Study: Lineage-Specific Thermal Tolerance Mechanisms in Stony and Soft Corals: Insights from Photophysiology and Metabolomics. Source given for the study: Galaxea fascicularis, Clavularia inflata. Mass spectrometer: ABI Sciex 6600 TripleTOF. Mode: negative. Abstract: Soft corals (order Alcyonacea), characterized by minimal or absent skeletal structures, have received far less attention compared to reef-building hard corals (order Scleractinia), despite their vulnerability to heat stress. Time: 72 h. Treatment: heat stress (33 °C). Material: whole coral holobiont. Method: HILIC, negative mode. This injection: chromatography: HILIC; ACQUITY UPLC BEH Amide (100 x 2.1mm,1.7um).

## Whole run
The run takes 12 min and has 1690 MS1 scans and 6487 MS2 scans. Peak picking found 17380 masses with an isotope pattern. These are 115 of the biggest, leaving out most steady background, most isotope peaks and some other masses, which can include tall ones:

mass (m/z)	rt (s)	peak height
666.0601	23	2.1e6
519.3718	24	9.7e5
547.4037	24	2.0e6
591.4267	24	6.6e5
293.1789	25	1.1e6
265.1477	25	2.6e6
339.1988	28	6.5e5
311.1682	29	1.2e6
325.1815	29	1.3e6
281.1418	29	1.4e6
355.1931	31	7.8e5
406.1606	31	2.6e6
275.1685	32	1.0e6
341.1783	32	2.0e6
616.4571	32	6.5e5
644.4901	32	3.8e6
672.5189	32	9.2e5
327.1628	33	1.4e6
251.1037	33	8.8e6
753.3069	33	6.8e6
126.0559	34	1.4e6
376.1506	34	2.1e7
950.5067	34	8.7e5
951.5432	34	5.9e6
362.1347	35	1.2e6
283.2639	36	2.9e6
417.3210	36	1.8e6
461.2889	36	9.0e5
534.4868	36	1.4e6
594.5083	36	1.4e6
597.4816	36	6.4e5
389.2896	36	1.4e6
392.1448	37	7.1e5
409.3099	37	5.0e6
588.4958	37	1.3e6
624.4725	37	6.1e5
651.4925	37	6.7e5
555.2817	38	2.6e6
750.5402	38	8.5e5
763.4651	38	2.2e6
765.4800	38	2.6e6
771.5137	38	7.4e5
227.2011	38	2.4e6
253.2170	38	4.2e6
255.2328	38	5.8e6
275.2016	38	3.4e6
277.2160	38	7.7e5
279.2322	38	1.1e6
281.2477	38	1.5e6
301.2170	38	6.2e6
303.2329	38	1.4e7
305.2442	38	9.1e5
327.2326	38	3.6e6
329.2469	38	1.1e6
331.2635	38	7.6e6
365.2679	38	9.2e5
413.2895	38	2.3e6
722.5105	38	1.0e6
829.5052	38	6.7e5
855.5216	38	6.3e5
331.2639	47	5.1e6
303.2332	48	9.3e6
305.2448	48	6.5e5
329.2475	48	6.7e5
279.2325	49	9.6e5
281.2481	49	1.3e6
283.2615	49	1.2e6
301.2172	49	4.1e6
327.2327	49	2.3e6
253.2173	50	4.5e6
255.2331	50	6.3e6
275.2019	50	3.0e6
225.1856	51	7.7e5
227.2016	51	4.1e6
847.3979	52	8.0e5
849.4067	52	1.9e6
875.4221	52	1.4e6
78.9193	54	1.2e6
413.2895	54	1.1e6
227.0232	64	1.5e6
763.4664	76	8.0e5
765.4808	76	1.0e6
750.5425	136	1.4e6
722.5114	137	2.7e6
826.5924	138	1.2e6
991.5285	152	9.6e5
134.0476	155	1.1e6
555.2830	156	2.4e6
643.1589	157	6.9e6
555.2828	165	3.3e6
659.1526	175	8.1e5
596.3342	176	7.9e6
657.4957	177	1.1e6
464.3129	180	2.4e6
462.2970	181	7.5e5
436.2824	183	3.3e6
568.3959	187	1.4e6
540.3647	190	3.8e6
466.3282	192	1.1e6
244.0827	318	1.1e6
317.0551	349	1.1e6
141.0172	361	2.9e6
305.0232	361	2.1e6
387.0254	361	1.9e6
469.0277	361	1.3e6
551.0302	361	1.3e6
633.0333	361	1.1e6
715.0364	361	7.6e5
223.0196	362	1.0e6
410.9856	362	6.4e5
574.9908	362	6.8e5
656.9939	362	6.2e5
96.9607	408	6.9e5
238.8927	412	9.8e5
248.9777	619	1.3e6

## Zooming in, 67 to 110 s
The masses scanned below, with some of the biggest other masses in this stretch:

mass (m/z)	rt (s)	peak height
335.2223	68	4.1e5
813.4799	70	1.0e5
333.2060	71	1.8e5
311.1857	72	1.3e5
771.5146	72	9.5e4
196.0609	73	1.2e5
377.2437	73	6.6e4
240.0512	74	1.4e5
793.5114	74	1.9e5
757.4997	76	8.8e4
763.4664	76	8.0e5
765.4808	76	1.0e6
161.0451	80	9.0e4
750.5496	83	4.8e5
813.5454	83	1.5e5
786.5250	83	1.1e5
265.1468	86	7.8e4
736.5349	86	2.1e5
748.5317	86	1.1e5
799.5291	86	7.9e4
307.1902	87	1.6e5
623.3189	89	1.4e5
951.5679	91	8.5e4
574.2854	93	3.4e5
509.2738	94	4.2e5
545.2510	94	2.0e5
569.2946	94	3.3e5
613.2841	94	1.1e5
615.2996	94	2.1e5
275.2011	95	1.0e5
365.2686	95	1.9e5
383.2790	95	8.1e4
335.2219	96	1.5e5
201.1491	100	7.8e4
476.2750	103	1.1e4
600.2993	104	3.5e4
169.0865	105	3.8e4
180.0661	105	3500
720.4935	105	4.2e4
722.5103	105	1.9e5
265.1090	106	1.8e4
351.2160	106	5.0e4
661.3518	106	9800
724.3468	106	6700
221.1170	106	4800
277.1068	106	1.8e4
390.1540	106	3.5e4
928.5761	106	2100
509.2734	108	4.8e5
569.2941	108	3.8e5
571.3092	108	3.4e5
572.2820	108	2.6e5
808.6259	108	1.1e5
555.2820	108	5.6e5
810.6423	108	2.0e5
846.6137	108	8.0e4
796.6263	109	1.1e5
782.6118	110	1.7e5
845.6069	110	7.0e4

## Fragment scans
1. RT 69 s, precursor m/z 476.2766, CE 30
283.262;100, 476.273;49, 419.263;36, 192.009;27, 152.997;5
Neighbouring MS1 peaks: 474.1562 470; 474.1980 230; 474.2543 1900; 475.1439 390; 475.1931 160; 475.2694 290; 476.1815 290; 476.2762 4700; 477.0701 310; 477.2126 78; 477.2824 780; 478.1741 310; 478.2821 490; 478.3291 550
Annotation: Ion formula probably C23H43NO7P-. This ion alone may not settle the call.
Peaks: 476.273 precursor | 283.262 C18H35O2- (loss of C5H8NO5P) | 152.997 C3H6O5P-

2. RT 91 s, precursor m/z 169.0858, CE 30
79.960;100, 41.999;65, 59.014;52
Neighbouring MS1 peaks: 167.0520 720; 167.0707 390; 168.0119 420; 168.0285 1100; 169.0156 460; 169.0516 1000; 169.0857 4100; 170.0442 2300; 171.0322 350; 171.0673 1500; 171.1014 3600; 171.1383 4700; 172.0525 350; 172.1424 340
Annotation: Composition C9H13O3-; not identified further. This scan alone may not settle the call. Much of the strong signal is not assigned to this ion.

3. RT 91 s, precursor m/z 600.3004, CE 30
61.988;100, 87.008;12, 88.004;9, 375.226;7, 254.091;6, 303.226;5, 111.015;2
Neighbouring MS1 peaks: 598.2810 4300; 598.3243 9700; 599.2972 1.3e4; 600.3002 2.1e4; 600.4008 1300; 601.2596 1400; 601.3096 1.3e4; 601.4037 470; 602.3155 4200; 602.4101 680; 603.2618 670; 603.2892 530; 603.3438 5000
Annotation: Tentative formulas, best first: C26H50NO12S- 0.13. Fragments with one fitting formula: 87.008 C3H3O3-.

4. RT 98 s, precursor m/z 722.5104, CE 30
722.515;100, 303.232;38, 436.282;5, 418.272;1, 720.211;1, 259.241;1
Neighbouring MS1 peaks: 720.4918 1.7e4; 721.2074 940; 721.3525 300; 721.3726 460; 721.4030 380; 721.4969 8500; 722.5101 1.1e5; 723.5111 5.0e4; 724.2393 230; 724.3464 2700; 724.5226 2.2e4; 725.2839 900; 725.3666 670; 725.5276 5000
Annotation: Likely formula C41H74NO7P ([M-H]-, ion C41H73NO7P-).
Peaks: 722.515 precursor | 436.282 C21H43NO6P- | 303.232 C20H31O2-

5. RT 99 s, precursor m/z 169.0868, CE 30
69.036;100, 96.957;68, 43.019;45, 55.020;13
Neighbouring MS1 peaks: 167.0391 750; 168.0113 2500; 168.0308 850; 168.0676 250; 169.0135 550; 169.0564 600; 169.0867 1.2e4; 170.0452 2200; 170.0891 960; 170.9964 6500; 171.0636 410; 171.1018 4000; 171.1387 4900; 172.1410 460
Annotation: Composition C9H13O3-; not identified further.
Peaks: 69.036 C4H5O- (loss of C5H8O2) | 55.020 C3H3O- (loss of C6H10O2) | 43.019 C2H3O- (loss of C7H10O2)
Candidates for C9H14O3 [M-H]-, with the chance of each: 5-[(1R)-1-hydroxybutyl]-3-methylideneoxolan-2-one, C=C1CC(C(O)CCC)OC1=O, p=0.11 | none of these, p=0.89

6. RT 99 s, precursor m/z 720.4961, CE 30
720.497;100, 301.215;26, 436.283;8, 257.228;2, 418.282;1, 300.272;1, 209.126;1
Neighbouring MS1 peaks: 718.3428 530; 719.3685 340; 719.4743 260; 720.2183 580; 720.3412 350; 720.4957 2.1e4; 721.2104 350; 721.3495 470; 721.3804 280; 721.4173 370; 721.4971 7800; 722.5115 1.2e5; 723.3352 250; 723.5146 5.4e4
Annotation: A weak lead: PE O-36:6, C41H72NO7P, [M-H]-.
Peaks: 720.497 precursor | 436.283 C21H43NO6P- | 301.215 C20H29O2- | 257.228 C19H29-

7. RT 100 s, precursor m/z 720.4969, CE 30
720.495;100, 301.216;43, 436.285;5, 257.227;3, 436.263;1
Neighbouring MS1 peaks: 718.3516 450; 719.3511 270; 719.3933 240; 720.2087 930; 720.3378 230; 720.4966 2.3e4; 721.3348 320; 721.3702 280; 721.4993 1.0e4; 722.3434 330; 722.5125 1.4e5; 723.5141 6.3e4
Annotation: A weak lead: PE O-36:6, C41H72NO7P, [M-H]-.
Peaks: 720.495 precursor | 436.285 C21H43NO6P- | 301.216 C20H29O2- | 257.227 C19H29-

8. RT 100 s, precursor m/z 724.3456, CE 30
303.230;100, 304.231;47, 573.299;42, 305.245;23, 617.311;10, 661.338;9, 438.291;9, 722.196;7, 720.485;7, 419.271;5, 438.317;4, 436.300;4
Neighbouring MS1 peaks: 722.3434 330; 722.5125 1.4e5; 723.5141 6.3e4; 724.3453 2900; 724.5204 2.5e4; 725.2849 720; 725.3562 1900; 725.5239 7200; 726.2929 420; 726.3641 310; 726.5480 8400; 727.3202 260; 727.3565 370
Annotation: Tentative formulas, best first: C43H50NO9- 0.15. The spectrum may be mixed.

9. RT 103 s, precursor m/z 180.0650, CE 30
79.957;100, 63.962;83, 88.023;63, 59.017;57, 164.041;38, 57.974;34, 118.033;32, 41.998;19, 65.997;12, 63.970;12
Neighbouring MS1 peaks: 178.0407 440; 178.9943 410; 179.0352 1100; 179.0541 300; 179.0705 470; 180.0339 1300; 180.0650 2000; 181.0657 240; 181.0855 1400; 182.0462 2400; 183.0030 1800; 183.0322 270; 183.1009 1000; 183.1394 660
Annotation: Ion formula probably C9H10NO3-. This scan alone may not settle the call. Much of the strong signal is not assigned to this ion.

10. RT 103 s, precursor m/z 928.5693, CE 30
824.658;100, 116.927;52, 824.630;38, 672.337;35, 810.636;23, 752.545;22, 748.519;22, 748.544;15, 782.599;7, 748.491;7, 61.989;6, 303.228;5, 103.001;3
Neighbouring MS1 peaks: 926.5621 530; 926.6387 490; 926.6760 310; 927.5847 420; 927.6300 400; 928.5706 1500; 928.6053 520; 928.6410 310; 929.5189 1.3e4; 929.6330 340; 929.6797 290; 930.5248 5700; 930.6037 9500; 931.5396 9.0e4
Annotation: Ion formula probably C50H88ClNO10P-. This ion alone may not settle the call.

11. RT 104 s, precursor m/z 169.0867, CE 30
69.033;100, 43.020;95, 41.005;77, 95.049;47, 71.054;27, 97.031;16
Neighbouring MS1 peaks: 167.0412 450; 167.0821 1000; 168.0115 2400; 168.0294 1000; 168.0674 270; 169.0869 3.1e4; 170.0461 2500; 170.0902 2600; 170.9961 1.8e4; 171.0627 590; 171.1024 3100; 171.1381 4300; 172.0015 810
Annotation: Composition C9H13O3-; not identified further.
Peaks: 95.049 C6H7O- (loss of C3H6O2) | 69.033 C4H5O- (loss of C5H8O2) | 43.020 C2H3O- (loss of C7H10O2) | 41.005 C2HO- (loss of C7H12O2)

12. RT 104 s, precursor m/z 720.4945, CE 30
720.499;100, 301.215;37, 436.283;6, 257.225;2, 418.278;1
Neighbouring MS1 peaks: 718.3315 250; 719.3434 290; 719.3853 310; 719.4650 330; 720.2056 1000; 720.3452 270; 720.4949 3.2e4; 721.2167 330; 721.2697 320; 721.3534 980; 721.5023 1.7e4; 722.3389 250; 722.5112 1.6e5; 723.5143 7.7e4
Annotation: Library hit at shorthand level: PE O-36:6 | C41H72NO7P | [M-H]-.
Peaks: 720.499 precursor | 436.283 C21H43NO6P- | 301.215 C20H29O2- | 257.225 C19H29-

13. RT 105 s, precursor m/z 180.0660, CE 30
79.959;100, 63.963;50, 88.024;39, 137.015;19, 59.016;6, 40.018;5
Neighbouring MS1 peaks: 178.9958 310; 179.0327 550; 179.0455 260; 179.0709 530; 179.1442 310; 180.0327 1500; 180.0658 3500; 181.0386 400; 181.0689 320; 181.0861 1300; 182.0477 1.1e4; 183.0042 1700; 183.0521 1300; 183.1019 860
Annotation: Ion formula probably C9H10NO3-. This scan alone may not settle the call. Much of the strong signal is not assigned to this ion.

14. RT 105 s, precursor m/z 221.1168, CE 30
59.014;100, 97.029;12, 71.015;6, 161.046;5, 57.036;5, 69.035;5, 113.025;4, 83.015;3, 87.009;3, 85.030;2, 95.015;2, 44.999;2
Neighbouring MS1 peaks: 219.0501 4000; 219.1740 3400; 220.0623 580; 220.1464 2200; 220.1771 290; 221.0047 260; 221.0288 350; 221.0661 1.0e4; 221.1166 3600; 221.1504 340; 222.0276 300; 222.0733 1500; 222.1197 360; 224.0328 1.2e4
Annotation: Composition C13H17O3-; not identified further.
Peaks: 113.025 C5H5O3- (loss of C8H12) | 97.029 C5H5O2- (loss of C8H12O) | 71.015 C3H3O2- (loss of C10H14O) | 69.035 C4H5O- (loss of C9H12O2) | 59.014 C2H3O2- (loss of C11H14O) | 57.036 C3H5O- (loss of C10H12O2)

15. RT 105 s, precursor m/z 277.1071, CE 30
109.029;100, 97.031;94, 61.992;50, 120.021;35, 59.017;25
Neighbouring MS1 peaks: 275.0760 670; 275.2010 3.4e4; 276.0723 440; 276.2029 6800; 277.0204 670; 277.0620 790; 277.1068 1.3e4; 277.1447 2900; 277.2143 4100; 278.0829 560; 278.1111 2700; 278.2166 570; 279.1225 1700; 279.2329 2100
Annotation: Ion formula probably C15H17O5-.
Peaks: 109.029 C6H5O2- (loss of C9H12O3) | 97.031 C5H5O2- (loss of C10H12O3)

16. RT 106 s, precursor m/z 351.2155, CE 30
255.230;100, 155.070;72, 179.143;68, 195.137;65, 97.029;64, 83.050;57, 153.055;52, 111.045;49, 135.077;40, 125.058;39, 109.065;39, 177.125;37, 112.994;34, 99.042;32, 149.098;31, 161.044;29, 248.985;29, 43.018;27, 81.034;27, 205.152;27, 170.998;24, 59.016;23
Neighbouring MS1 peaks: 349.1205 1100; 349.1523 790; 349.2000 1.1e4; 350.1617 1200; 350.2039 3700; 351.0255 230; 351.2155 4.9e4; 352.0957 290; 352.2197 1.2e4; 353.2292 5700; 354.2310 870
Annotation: Ion formula probably C20H31O5-.
Peaks: 195.137 C12H19O2- (loss of C8H12O3) | 179.143 C12H19O- (loss of C8H12O4) | 161.044 C6H9O5- (loss of C14H22) | 155.070 C8H11O3- (loss of C12H20O2) | 153.055 C8H9O3- (loss of C12H22O2) | 149.098 C10H13O- | 111.045 C6H7O2- | 109.065 C7H9O- | 97.029 C5H5O2- | 83.050 C5H7O- | 81.034 C5H5O- | 43.018 C2H3O-

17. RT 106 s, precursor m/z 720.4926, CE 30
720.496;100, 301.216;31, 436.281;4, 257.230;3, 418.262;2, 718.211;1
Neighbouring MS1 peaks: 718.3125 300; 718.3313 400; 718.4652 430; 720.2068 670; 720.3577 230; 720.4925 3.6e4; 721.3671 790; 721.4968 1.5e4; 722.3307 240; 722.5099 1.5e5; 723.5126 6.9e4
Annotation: A weak lead: PE O-36:6, C41H72NO7P, [M-H]-.
Peaks: 720.496 precursor | 436.281 C21H43NO6P- | 301.216 C20H29O2- | 257.230 C19H29-

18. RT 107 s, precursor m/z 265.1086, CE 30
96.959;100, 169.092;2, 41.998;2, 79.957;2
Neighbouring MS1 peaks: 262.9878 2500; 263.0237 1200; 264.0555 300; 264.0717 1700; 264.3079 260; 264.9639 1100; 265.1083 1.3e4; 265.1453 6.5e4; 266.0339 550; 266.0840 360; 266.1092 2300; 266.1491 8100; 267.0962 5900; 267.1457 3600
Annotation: Likely formula C11H22O5S ([M-H]-, ion C11H21O5S-). This scan alone may not settle the call. The spectrum may be mixed.
Peaks: 96.959 HO4S- (loss of C11H20O)
Candidates for C11H22O5S [M-H]-, with the chance of each: 3-oxoundecyl hydrogen sulfate, CCCCCCCCC(=O)CCOS(=O)(=O)O, p=0.12 | none of these, p=0.88

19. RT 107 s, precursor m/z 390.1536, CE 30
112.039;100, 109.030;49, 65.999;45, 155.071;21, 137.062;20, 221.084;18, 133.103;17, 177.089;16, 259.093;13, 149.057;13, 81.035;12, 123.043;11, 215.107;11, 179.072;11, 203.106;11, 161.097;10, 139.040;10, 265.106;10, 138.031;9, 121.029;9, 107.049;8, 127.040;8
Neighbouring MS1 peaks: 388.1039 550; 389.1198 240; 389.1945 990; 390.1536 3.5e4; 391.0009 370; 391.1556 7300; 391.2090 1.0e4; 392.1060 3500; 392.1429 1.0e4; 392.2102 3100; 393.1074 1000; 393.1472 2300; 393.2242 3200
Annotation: Likely formula C20H25NO7 ([M-H]-, ion C20H24NO7-).
Peaks: 265.106 C14H17O5- (loss of C6H7NO2) | 215.107 C14H15O2- (loss of C6H9NO5) | 203.106 C13H15O2- (loss of C7H9NO5) | 179.072 C10H11O3- | 161.097 C11H13O- | 155.071 C8H11O3- | 139.040 C7H7O3- | 137.062 C8H9O2- | 133.103 C10H13- | 127.040 C6H7O3- | 123.043 C7H7O2- | 121.029 C7H5O2- | 112.039 C5H6NO2- | 109.030 C6H5O2- | 107.049 C7H7O- | 81.035 C5H5O- | 65.999 C3NO-

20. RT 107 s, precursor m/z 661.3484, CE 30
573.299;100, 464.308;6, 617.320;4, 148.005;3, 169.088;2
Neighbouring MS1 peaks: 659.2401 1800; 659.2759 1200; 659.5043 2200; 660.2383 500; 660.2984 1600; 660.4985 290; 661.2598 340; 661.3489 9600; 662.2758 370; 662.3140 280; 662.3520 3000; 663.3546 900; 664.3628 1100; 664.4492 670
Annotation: Tentative formulas, best first: C38H49N2O8- 0.09.

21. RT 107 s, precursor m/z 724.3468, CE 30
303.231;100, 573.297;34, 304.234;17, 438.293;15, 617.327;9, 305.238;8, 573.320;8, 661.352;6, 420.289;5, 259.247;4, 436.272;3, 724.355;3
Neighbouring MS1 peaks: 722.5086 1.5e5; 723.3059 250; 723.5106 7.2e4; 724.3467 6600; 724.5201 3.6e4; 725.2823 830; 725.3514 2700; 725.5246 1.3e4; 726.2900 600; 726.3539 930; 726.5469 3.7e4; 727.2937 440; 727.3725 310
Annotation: Tentative formulas, best first: C31H54N3O16- 0.10. The spectrum may be mixed.

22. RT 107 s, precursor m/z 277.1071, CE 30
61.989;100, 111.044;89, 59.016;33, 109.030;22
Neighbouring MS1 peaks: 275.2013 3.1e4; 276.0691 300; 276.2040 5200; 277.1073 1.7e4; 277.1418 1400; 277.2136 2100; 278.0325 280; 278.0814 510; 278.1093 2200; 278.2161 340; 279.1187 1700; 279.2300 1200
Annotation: Ion formula probably C15H17O5-. This scan alone may not settle the call.

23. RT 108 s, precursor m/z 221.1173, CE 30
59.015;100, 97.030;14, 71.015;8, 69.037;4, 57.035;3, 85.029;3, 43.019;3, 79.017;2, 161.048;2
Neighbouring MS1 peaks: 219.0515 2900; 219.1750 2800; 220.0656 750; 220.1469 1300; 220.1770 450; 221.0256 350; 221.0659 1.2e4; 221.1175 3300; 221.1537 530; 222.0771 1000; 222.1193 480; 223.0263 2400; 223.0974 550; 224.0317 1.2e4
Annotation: Likely formula C13H18O3 ([M-H]-, ion C13H17O3-). The spectrum may be mixed.
Peaks: 97.030 C5H5O2- (loss of C8H12O) | 71.015 C3H3O2- (loss of C10H14O) | 59.015 C2H3O2- (loss of C11H14O)

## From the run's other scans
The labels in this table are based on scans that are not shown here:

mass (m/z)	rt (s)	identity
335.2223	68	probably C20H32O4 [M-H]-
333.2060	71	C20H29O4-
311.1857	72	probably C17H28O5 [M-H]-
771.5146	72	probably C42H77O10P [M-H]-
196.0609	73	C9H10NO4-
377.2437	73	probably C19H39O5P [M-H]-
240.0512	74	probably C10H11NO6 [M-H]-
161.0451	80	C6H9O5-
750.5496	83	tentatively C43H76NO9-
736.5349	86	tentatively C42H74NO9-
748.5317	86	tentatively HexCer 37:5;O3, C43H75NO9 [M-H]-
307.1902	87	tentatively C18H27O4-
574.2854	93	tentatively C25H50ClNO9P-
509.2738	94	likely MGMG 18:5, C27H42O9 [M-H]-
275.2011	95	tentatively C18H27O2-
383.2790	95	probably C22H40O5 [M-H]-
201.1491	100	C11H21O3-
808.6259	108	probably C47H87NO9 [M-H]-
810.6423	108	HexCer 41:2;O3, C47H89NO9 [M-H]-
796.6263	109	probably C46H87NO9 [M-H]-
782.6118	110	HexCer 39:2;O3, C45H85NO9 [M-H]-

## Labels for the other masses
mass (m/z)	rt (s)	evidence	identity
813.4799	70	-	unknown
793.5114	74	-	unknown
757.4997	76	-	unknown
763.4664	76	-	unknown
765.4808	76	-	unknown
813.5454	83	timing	probably [M+NO3]- of the molecule that gives 750.5496 (tentatively C43H77NO9)
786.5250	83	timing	probably [M+Cl]- of the molecule that gives 750.5496 (tentatively C43H77NO9)
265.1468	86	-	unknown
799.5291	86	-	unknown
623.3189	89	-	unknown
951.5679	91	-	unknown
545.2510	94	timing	probably [M+Cl]- of the molecule that gives 509.2738 (likely MGMG 18:5)
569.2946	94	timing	probably [M+CH3COO]- of the molecule that gives 509.2738 (likely MGMG 18:5)
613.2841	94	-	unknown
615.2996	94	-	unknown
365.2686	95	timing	probably [M-H-H2O]- of the molecule that gives 383.2790 (C22H40O5)
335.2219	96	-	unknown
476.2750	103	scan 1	tentatively C23H43NO7P-
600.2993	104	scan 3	unknown
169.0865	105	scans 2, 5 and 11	probably C9H13O3- (the spectrum may be mixed)
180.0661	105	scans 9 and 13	tentatively C9H10NO3- (the spectrum may be mixed)
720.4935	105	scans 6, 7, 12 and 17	putatively PE O-36:6, C41H72NO7P [M-H]-
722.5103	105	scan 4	probably C41H74NO7P [M-H]-
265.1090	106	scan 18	probably C11H22O5S [M-H]- (the spectrum may be mixed)
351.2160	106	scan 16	tentatively C20H31O5-
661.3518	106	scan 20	unknown
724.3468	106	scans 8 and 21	unknown
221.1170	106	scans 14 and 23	probably C13H18O3 [M-H]- (the spectrum may be mixed)
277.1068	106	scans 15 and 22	tentatively C15H17O5-
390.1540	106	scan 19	probably C20H25NO7 [M-H]-
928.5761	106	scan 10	tentatively C50H88ClNO10P-
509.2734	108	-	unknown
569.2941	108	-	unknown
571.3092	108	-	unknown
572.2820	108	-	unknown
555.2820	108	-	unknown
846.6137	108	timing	probably [M+Cl]- of the molecule that gives 810.6423 (HexCer 41:2;O3)
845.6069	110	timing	probably [M+NO3]- of the molecule that gives 782.6118 (HexCer 39:2;O3)

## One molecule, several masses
- At 83 s, 3 masses probably come from one molecule, C43H77NO9: 750.5496 [M-H]-, 786.5250 [M+Cl]- and 813.5454 [M+NO3]-.
- At 94 s, 3 masses probably come from one molecule, likely MGMG 18:5 (C27H42O9): 509.2738 [M-H]-, 569.2946 [M+CH3COO]- and 545.2510 [M+Cl]-.
- At 95 s, 2 masses probably come from one molecule, C22H40O5: 383.2790 [M-H]- and 365.2686 [M-H-H2O]-.
- At 108 s, 2 masses probably come from one molecule, HexCer 41:2;O3 (C47H89NO9): 810.6423 [M-H]- and 846.6137 [M+Cl]-.
- At 110 s, 2 masses probably come from one molecule, HexCer 39:2;O3 (C45H85NO9): 782.6118 [M-H]- and 845.6069 [M+NO3]-.